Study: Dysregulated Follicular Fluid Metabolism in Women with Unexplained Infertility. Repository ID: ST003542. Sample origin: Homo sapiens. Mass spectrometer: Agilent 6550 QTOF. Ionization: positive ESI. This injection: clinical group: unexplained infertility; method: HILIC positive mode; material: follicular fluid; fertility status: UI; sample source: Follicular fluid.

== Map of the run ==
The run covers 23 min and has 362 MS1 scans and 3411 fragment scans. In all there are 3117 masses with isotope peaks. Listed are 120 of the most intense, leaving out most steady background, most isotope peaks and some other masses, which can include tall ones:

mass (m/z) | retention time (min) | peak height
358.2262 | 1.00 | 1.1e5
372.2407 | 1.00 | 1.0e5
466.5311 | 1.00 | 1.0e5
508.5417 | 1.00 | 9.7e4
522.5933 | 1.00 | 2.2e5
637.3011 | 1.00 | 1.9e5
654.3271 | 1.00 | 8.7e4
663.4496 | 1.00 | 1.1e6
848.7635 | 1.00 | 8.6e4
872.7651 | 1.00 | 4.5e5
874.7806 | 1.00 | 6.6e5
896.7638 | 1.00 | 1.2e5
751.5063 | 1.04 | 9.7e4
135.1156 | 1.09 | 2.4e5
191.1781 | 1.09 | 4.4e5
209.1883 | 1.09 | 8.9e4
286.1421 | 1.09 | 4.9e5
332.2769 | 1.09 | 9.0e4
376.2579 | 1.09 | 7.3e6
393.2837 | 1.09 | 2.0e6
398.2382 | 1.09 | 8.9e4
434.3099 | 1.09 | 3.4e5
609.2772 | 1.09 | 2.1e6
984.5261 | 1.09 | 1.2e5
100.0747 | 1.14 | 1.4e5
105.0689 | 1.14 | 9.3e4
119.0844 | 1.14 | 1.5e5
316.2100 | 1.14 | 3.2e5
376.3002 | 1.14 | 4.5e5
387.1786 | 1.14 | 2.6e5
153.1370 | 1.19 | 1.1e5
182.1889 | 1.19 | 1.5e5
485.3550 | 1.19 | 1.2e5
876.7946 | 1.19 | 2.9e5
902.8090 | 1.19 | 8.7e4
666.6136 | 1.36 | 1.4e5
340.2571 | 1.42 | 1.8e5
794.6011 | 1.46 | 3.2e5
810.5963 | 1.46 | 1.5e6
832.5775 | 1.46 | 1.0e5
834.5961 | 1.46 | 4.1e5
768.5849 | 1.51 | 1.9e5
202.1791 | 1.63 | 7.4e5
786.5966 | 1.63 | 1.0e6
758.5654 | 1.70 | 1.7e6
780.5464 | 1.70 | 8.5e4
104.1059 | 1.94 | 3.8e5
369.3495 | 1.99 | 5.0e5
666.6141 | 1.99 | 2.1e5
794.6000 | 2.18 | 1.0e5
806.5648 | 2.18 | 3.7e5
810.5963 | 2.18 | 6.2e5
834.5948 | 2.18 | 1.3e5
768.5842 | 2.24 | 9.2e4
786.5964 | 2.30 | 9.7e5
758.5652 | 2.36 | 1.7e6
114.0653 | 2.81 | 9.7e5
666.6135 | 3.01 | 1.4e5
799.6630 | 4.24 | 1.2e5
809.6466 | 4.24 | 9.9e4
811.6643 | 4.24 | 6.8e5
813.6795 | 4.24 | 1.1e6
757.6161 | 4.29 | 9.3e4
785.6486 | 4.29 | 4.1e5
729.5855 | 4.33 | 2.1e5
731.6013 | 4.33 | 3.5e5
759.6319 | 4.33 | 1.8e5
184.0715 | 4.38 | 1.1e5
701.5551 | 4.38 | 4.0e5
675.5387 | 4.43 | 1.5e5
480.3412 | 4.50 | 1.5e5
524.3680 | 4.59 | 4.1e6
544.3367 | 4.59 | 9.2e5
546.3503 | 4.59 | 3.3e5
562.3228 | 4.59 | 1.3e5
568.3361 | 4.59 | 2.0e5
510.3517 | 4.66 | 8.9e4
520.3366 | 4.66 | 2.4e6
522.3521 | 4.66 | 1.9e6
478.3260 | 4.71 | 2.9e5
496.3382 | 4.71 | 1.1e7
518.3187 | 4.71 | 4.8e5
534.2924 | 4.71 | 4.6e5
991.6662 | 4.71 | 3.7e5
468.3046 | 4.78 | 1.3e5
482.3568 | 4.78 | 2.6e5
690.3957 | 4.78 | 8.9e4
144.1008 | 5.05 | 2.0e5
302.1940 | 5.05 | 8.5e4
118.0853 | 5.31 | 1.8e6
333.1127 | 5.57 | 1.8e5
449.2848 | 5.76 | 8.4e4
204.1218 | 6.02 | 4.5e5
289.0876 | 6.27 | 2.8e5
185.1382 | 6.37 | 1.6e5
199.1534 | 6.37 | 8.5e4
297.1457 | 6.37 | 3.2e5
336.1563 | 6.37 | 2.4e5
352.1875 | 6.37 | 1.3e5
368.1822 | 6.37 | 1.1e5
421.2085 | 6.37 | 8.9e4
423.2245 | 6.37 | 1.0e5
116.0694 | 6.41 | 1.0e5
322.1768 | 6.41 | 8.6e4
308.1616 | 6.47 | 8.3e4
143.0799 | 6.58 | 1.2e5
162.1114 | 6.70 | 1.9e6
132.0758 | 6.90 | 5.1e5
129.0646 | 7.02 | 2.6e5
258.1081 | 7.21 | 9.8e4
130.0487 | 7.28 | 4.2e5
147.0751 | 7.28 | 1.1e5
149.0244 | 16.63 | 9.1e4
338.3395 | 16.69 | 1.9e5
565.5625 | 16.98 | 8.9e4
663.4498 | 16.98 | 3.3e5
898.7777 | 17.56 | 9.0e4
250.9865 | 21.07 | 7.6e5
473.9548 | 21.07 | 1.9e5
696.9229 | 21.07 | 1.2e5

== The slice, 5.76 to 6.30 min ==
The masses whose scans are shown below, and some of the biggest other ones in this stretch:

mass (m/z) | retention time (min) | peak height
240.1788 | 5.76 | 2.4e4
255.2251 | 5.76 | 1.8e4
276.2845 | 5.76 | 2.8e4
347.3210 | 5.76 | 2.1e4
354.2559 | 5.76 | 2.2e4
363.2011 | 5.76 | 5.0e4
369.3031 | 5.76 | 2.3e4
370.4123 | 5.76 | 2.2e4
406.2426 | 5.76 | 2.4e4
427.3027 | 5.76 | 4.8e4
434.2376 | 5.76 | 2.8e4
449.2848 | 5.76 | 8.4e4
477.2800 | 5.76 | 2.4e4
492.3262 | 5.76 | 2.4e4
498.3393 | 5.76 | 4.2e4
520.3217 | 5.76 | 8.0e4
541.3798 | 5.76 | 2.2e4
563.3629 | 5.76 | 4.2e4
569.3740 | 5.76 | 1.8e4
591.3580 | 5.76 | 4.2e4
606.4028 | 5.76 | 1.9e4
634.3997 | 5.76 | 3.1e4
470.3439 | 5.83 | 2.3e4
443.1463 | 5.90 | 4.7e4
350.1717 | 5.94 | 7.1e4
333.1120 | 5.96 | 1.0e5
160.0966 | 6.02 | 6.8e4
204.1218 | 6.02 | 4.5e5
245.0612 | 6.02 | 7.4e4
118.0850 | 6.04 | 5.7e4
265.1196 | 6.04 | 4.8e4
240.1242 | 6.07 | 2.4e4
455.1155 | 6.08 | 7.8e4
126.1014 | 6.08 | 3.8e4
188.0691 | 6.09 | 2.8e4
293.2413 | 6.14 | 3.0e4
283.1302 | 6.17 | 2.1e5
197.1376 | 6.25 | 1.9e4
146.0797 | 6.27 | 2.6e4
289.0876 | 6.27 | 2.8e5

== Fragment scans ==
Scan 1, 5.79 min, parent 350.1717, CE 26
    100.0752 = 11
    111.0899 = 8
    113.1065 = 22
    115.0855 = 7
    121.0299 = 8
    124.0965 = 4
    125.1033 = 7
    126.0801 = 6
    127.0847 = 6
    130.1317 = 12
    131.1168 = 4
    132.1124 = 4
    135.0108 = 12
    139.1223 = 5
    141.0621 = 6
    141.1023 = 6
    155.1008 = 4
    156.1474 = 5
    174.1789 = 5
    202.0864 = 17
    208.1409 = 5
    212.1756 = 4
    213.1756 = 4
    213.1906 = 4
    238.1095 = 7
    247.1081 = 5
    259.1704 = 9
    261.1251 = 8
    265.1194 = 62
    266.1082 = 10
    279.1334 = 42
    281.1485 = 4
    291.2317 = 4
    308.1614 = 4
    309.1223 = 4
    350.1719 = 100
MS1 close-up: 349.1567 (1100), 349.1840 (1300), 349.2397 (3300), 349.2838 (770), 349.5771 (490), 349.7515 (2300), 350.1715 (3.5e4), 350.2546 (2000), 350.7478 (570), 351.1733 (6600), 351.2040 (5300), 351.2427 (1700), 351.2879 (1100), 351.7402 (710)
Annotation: Small ions: 156.1474 C8H18N3+, 131.1168 C6H15N2O+, 115.0855 C5H11N2O+, 113.1065 C6H13N2+.

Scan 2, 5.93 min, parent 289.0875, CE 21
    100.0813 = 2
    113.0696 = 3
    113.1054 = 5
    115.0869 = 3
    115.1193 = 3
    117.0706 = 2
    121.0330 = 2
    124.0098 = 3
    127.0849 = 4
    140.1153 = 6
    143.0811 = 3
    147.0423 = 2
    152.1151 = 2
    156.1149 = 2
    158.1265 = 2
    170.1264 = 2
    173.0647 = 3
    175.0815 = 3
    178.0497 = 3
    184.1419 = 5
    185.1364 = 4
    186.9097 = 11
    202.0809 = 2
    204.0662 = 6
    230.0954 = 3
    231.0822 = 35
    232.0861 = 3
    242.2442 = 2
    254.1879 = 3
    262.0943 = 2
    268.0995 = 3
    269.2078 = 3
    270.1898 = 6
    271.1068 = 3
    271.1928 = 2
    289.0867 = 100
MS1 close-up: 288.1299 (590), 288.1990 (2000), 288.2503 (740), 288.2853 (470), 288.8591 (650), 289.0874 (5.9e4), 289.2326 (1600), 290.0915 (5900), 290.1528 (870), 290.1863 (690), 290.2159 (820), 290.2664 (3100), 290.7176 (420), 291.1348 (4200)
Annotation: Small ions: 127.0849 C6H11N2O+, 113.0696 C5H9N2O+.

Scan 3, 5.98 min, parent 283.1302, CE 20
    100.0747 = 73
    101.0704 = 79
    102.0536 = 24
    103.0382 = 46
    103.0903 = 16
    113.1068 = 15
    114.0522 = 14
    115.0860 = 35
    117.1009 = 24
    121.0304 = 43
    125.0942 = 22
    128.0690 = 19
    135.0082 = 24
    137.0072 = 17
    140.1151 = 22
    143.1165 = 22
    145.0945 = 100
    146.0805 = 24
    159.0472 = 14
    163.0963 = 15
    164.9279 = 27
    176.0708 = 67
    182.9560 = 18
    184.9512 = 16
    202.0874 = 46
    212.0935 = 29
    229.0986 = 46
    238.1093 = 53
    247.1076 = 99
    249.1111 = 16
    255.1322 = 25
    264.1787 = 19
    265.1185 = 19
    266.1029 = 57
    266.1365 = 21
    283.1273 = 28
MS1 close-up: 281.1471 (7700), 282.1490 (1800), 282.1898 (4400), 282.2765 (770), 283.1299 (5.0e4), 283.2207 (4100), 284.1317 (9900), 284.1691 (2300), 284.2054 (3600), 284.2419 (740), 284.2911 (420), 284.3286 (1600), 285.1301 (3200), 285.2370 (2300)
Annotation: Likely formula C10H22N2O5S ([M+H]+, ion C10H23N2O5S+). (p = 0.74).
Peaks:
- 283.1273 C10H23N2O5S+ (precursor)
- 266.1029 C10H20NO5S+ loss of NH3
- 265.1185 C10H21N2O4S+ loss of H2O
- 247.1076 C10H19N2O3S+ loss of 2 H2O
- 229.0986 C10H17N2O2S+ loss of 3 H2O
- 212.0935 C7H18NO4S+ loss of C3H5NO
- 202.0874 C9H16NO2S+
- 146.0805 C6H12NO3+ loss of C4H11NO2S
- 143.1165 C7H15N2O+ loss of C3H8O4S
- 128.0690 C6H10NO2+
- 125.0942 C8H13O+
- 121.0304 C4H9O2S+ loss of C6H14N2O3
- 117.1009 C5H13N2O+ loss of C5H10O4S
- 115.0860 C5H11N2O+ loss of C5H12O4S
- 113.1068 C6H13N2+ loss of C4H10O5S
- 103.0382 C4H7O3+ loss of C6H16N2O2S
- 102.0536 C4H8NO2+ loss of C6H15NO3S
- 101.0704 C4H9N2O+ loss of C6H14O4S
- 100.0747 C5H10NO+ loss of C5H13NO4S

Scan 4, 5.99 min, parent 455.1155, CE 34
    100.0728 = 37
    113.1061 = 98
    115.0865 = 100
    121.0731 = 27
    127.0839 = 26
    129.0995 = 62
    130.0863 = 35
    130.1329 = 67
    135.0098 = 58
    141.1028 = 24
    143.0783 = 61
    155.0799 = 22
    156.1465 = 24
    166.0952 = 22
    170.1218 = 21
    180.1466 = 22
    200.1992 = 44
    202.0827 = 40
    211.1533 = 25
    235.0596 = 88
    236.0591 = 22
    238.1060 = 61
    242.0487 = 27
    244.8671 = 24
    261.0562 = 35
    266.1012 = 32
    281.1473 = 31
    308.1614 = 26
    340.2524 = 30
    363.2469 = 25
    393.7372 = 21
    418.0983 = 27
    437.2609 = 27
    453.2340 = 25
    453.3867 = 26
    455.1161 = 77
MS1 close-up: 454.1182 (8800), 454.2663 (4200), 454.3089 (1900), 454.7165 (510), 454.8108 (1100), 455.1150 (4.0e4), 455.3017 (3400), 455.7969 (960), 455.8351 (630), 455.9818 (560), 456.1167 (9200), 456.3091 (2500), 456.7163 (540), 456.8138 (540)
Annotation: Small ions: 166.0952 C8H12N3O+, 155.0799 C7H11N2O2+, 130.1329 C6H16N3+, 113.1061 C6H13N2+.

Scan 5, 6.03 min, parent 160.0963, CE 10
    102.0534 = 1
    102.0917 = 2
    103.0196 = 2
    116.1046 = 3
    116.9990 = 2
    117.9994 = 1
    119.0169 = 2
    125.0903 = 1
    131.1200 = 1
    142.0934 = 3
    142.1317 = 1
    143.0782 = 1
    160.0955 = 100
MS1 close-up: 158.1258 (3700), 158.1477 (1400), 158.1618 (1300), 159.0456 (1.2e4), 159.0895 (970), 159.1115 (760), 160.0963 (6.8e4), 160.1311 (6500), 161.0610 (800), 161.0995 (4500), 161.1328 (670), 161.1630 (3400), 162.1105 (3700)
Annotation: Best ion formula, uncertain: C7H14NO3+. This scan alone may not settle the call.

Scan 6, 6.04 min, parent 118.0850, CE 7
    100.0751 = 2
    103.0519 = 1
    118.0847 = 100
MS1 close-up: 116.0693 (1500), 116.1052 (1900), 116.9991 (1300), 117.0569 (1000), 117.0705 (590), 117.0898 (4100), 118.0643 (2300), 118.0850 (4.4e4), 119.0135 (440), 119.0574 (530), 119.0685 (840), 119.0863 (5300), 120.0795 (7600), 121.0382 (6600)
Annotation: Best ion formula, uncertain: C5H12NO2+. This scan alone may not settle the call. (p = 0.83).
Peaks:
- 118.0847 C5H12NO2+ (precursor)
- 100.0751 C5H10NO+ loss of H2O

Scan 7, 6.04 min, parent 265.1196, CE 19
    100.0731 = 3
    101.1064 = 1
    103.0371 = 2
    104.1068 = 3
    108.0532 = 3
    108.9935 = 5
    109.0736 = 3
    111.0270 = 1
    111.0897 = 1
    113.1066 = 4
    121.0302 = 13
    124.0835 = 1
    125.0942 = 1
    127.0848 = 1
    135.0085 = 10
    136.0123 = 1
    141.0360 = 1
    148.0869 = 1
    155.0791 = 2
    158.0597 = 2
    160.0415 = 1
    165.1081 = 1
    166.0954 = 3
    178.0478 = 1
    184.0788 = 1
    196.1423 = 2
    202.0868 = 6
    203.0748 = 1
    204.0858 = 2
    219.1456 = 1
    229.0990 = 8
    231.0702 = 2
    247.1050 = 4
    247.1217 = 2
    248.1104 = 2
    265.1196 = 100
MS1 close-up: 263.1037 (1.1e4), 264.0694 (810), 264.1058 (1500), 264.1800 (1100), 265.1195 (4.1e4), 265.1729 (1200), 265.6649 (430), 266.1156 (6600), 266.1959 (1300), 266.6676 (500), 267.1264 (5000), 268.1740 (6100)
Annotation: Best ion formula, uncertain: C10H21N2O4S+. Another ion of the same compound would help confirm this. (p = 0.83).
Peaks:
- 265.1196 C10H21N2O4S+ (precursor)
- 229.0990 C10H17N2O2S+ loss of 2 H2O
- 202.0868 C9H16NO2S+ loss of CH5NO2
- 160.0415 C6H10NO2S+ loss of C4H11NO2
- 155.0791 C7H11N2O2+
- 141.0360 C7H9OS+
- 127.0848 C6H11N2O+ loss of C4H10O3S
- 125.0942 C8H13O+ loss of C2H8N2O3S
- 121.0302 C4H9O2S+ loss of C6H12N2O2
- 113.1066 C6H13N2+ loss of C4H8O4S
- 111.0897 C6H11N2+ loss of C4H10O4S
- 108.9935 C2H5O3S+ loss of C8H16N2O
- 104.1068 C5H14NO+ loss of C5H7NO3S
- 103.0371 C4H7O3+ loss of C6H14N2OS
- 101.1064 C5H13N2+ loss of C5H8O4S

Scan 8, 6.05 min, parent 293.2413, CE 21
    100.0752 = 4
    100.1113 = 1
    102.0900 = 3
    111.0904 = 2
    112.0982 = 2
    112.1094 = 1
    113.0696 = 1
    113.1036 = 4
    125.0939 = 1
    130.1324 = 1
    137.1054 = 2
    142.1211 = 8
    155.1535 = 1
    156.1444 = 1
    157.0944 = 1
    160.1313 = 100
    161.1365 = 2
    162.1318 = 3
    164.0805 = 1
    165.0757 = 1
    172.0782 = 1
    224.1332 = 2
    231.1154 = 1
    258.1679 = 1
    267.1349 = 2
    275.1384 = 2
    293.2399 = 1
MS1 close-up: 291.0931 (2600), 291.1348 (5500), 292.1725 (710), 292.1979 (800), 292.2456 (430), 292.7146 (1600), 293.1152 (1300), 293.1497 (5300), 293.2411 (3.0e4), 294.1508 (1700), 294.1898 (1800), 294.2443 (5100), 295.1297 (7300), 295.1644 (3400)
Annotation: [M+H]+ of C14H32N2O4; best candidate, uncertain: Edetol, CC(O)CN(CCN(CC(C)O)CC(C)O)CC(C)O. (p = 0.52). Likely class: Organonitrogen compounds.
Candidates for C14H32N2O4 [M+H]+, with the chance of each:
- Edetol, CC(O)CN(CCN(CC(C)O)CC(C)O)CC(C)O: 52%
- none of these: 48%
Peaks:
- 293.2399 C14H33N2O4+ (precursor)
- 160.1313 C8H18NO2+ loss of C6H15NO2
- 142.1211 C8H16NO+
- 100.0752 C5H10NO+

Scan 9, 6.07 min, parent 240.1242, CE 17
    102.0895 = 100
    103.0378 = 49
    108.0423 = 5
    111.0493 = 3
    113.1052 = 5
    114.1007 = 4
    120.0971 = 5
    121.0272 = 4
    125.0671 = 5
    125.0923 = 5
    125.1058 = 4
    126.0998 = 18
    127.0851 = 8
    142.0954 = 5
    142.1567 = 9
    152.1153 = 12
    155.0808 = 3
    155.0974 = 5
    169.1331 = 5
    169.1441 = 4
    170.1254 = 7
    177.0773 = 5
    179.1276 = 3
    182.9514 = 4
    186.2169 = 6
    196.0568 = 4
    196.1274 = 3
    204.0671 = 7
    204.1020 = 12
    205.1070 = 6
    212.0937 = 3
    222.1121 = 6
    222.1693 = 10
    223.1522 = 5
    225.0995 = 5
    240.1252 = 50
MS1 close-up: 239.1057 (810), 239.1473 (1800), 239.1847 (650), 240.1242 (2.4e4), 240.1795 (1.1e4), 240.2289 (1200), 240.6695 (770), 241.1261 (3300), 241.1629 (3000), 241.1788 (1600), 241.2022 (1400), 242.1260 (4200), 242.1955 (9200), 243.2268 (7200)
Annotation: Neutral losses: 2 H2O to 204.1020.

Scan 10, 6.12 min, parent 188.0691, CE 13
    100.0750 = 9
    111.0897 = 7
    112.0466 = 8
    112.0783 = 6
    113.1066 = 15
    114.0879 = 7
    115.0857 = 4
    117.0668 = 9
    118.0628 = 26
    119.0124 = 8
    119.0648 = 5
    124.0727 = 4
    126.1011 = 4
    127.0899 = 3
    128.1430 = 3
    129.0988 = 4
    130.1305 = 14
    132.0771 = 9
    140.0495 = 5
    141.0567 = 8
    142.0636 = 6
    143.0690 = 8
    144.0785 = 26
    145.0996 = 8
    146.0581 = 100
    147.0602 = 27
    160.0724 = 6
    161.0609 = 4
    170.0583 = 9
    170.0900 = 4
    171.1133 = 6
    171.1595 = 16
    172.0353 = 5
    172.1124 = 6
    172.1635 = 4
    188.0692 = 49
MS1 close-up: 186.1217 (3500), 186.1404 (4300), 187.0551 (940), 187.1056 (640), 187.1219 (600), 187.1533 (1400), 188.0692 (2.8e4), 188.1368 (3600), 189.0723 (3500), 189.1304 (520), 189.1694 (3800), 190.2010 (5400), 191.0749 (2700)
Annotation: Composition C11H10NO2+; not identified further. (p = 1.00).
Peaks:
- 188.0692 C11H10NO2+ (precursor)
- 170.0583 C11H8NO+ loss of H2O
- 146.0581 C9H8NO+ loss of C2H2O
- 144.0785 C10H10N+ loss of CO2
- 142.0636 C10H8N+ loss of CH2O2

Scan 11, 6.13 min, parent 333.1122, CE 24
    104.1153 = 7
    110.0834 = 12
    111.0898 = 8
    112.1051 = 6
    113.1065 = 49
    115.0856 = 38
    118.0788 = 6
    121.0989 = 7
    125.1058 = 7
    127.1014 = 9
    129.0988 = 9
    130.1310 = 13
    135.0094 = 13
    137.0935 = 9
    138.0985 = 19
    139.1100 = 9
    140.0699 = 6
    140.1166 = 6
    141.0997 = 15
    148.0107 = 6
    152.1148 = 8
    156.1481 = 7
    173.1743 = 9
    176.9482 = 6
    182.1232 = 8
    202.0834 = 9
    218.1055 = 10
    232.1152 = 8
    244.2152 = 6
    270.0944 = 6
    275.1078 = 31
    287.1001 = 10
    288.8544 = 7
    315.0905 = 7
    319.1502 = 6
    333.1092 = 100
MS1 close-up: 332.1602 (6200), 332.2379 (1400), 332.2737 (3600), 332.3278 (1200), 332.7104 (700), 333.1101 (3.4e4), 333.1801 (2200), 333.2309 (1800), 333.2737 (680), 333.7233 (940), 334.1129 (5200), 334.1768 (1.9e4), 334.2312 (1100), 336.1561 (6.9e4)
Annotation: Small ions: 140.1166 C7H14N3+, 139.1100 C9H15O+, 125.1058 C7H13N2+, 115.0856 C5H11N2O+, 113.1065 C6H13N2+. Formula candidates: C12H22N4O3PS+ 0.21.

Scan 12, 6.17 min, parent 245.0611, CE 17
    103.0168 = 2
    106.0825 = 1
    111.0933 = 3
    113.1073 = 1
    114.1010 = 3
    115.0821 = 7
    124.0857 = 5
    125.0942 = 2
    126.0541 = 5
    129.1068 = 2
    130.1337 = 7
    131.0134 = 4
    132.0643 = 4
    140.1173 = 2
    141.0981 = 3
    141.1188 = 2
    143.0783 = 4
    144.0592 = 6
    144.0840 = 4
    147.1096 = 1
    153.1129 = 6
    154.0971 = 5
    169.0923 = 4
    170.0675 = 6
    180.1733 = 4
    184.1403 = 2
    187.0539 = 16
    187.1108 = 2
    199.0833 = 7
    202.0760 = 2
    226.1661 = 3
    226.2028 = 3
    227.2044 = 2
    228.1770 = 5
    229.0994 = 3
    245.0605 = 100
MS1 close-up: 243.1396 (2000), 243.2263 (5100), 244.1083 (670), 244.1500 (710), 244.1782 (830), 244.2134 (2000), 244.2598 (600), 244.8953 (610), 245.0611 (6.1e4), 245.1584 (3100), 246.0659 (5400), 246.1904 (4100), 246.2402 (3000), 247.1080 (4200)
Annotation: No annotation.

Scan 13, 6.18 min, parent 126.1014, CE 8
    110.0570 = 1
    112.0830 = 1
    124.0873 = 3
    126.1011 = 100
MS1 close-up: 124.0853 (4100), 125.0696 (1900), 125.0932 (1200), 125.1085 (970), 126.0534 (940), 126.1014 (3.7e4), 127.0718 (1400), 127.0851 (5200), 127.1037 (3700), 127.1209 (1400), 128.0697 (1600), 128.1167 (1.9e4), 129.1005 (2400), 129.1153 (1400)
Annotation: Best ion formula, uncertain: C6H12N3+. May be an in-source fragment.

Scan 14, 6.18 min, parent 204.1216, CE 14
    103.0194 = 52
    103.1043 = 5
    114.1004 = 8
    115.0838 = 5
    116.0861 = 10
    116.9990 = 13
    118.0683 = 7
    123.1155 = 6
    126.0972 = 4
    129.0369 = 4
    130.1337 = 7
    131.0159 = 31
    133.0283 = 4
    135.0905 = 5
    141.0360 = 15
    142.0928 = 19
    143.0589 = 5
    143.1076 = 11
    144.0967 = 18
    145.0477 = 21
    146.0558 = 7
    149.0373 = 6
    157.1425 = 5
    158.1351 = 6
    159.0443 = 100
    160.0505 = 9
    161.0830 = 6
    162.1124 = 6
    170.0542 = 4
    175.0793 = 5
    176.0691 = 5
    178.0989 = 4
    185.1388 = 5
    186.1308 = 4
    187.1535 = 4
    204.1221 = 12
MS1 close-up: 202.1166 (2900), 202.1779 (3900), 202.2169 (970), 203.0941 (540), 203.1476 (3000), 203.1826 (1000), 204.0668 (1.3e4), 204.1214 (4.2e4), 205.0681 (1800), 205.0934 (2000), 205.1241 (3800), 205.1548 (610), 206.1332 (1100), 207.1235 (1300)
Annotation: Best ion formula, uncertain: C9H18NO4+. Some main peaks are unassigned, so the spectrum may be mixed.

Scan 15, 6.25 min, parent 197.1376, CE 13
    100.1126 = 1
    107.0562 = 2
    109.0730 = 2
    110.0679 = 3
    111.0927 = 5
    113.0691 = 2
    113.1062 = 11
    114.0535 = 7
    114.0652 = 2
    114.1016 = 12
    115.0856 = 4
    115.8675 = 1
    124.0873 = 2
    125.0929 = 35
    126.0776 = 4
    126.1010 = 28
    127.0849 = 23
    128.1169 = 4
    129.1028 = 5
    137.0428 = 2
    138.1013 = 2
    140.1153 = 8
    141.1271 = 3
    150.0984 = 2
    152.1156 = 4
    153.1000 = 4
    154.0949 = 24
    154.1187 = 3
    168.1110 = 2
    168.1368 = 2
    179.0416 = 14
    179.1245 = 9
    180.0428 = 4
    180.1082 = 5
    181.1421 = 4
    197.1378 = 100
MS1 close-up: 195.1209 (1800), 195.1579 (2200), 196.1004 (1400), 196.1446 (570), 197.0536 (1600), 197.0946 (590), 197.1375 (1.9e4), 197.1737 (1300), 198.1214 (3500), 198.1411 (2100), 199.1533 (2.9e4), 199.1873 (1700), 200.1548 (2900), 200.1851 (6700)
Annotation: Neutral losses: CH3NO to 152.1156. Small ions: 168.1368 C10H18NO+, 168.1110 C8H14N3O+, 138.1013 C7H12N3+, 128.1169 C6H14N3+, 127.0849 C6H11N2O+, 126.1010 C6H12N3+, 115.0856 C5H11N2O+, 114.1016 C5H12N3+, 114.0652 C4H8N3O+, 113.1062 C6H13N2+.

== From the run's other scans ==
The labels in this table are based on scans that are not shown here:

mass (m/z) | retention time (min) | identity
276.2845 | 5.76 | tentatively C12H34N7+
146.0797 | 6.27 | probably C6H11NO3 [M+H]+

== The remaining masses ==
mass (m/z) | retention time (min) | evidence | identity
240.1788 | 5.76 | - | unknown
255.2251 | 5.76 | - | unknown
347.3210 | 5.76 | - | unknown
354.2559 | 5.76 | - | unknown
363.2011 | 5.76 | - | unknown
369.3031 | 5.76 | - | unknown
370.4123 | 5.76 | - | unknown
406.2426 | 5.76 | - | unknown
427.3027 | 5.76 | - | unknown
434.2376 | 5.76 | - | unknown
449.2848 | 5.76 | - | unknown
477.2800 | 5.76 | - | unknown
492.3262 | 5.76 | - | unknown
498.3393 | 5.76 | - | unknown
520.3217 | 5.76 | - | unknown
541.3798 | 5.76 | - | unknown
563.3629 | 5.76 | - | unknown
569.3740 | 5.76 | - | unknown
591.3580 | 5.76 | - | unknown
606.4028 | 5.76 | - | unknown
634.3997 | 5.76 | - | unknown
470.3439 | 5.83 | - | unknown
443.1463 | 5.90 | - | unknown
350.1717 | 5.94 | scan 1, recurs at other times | unknown (perhaps background, or a peak's tail)
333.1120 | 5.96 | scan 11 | unknown
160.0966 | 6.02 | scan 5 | tentatively C7H14NO3+
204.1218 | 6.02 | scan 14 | tentatively C9H18NO4+ (the spectrum may be mixed)
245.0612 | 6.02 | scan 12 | unknown
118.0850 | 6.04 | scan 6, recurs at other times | tentatively C5H12NO2+ (perhaps background, or a peak's tail)
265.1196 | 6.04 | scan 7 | tentatively C10H21N2O4S+
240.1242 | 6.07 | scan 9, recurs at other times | unknown (perhaps background, or a peak's tail)
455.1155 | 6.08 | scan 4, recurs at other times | unknown (perhaps background, or a peak's tail)
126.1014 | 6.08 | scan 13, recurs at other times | tentatively C6H12N3+ (perhaps background, or a peak's tail)
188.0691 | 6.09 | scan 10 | C11H10NO2+
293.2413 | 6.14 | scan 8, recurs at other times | tentatively Edetol, C14H32N2O4 [M+H]+, usually a lab contaminant (perhaps background, or a peak's tail)
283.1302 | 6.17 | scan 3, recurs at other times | probably C10H22N2O5S [M+H]+ (perhaps background, or a peak's tail)
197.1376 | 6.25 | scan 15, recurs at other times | unknown (perhaps background, or a peak's tail)
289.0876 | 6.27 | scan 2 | unknown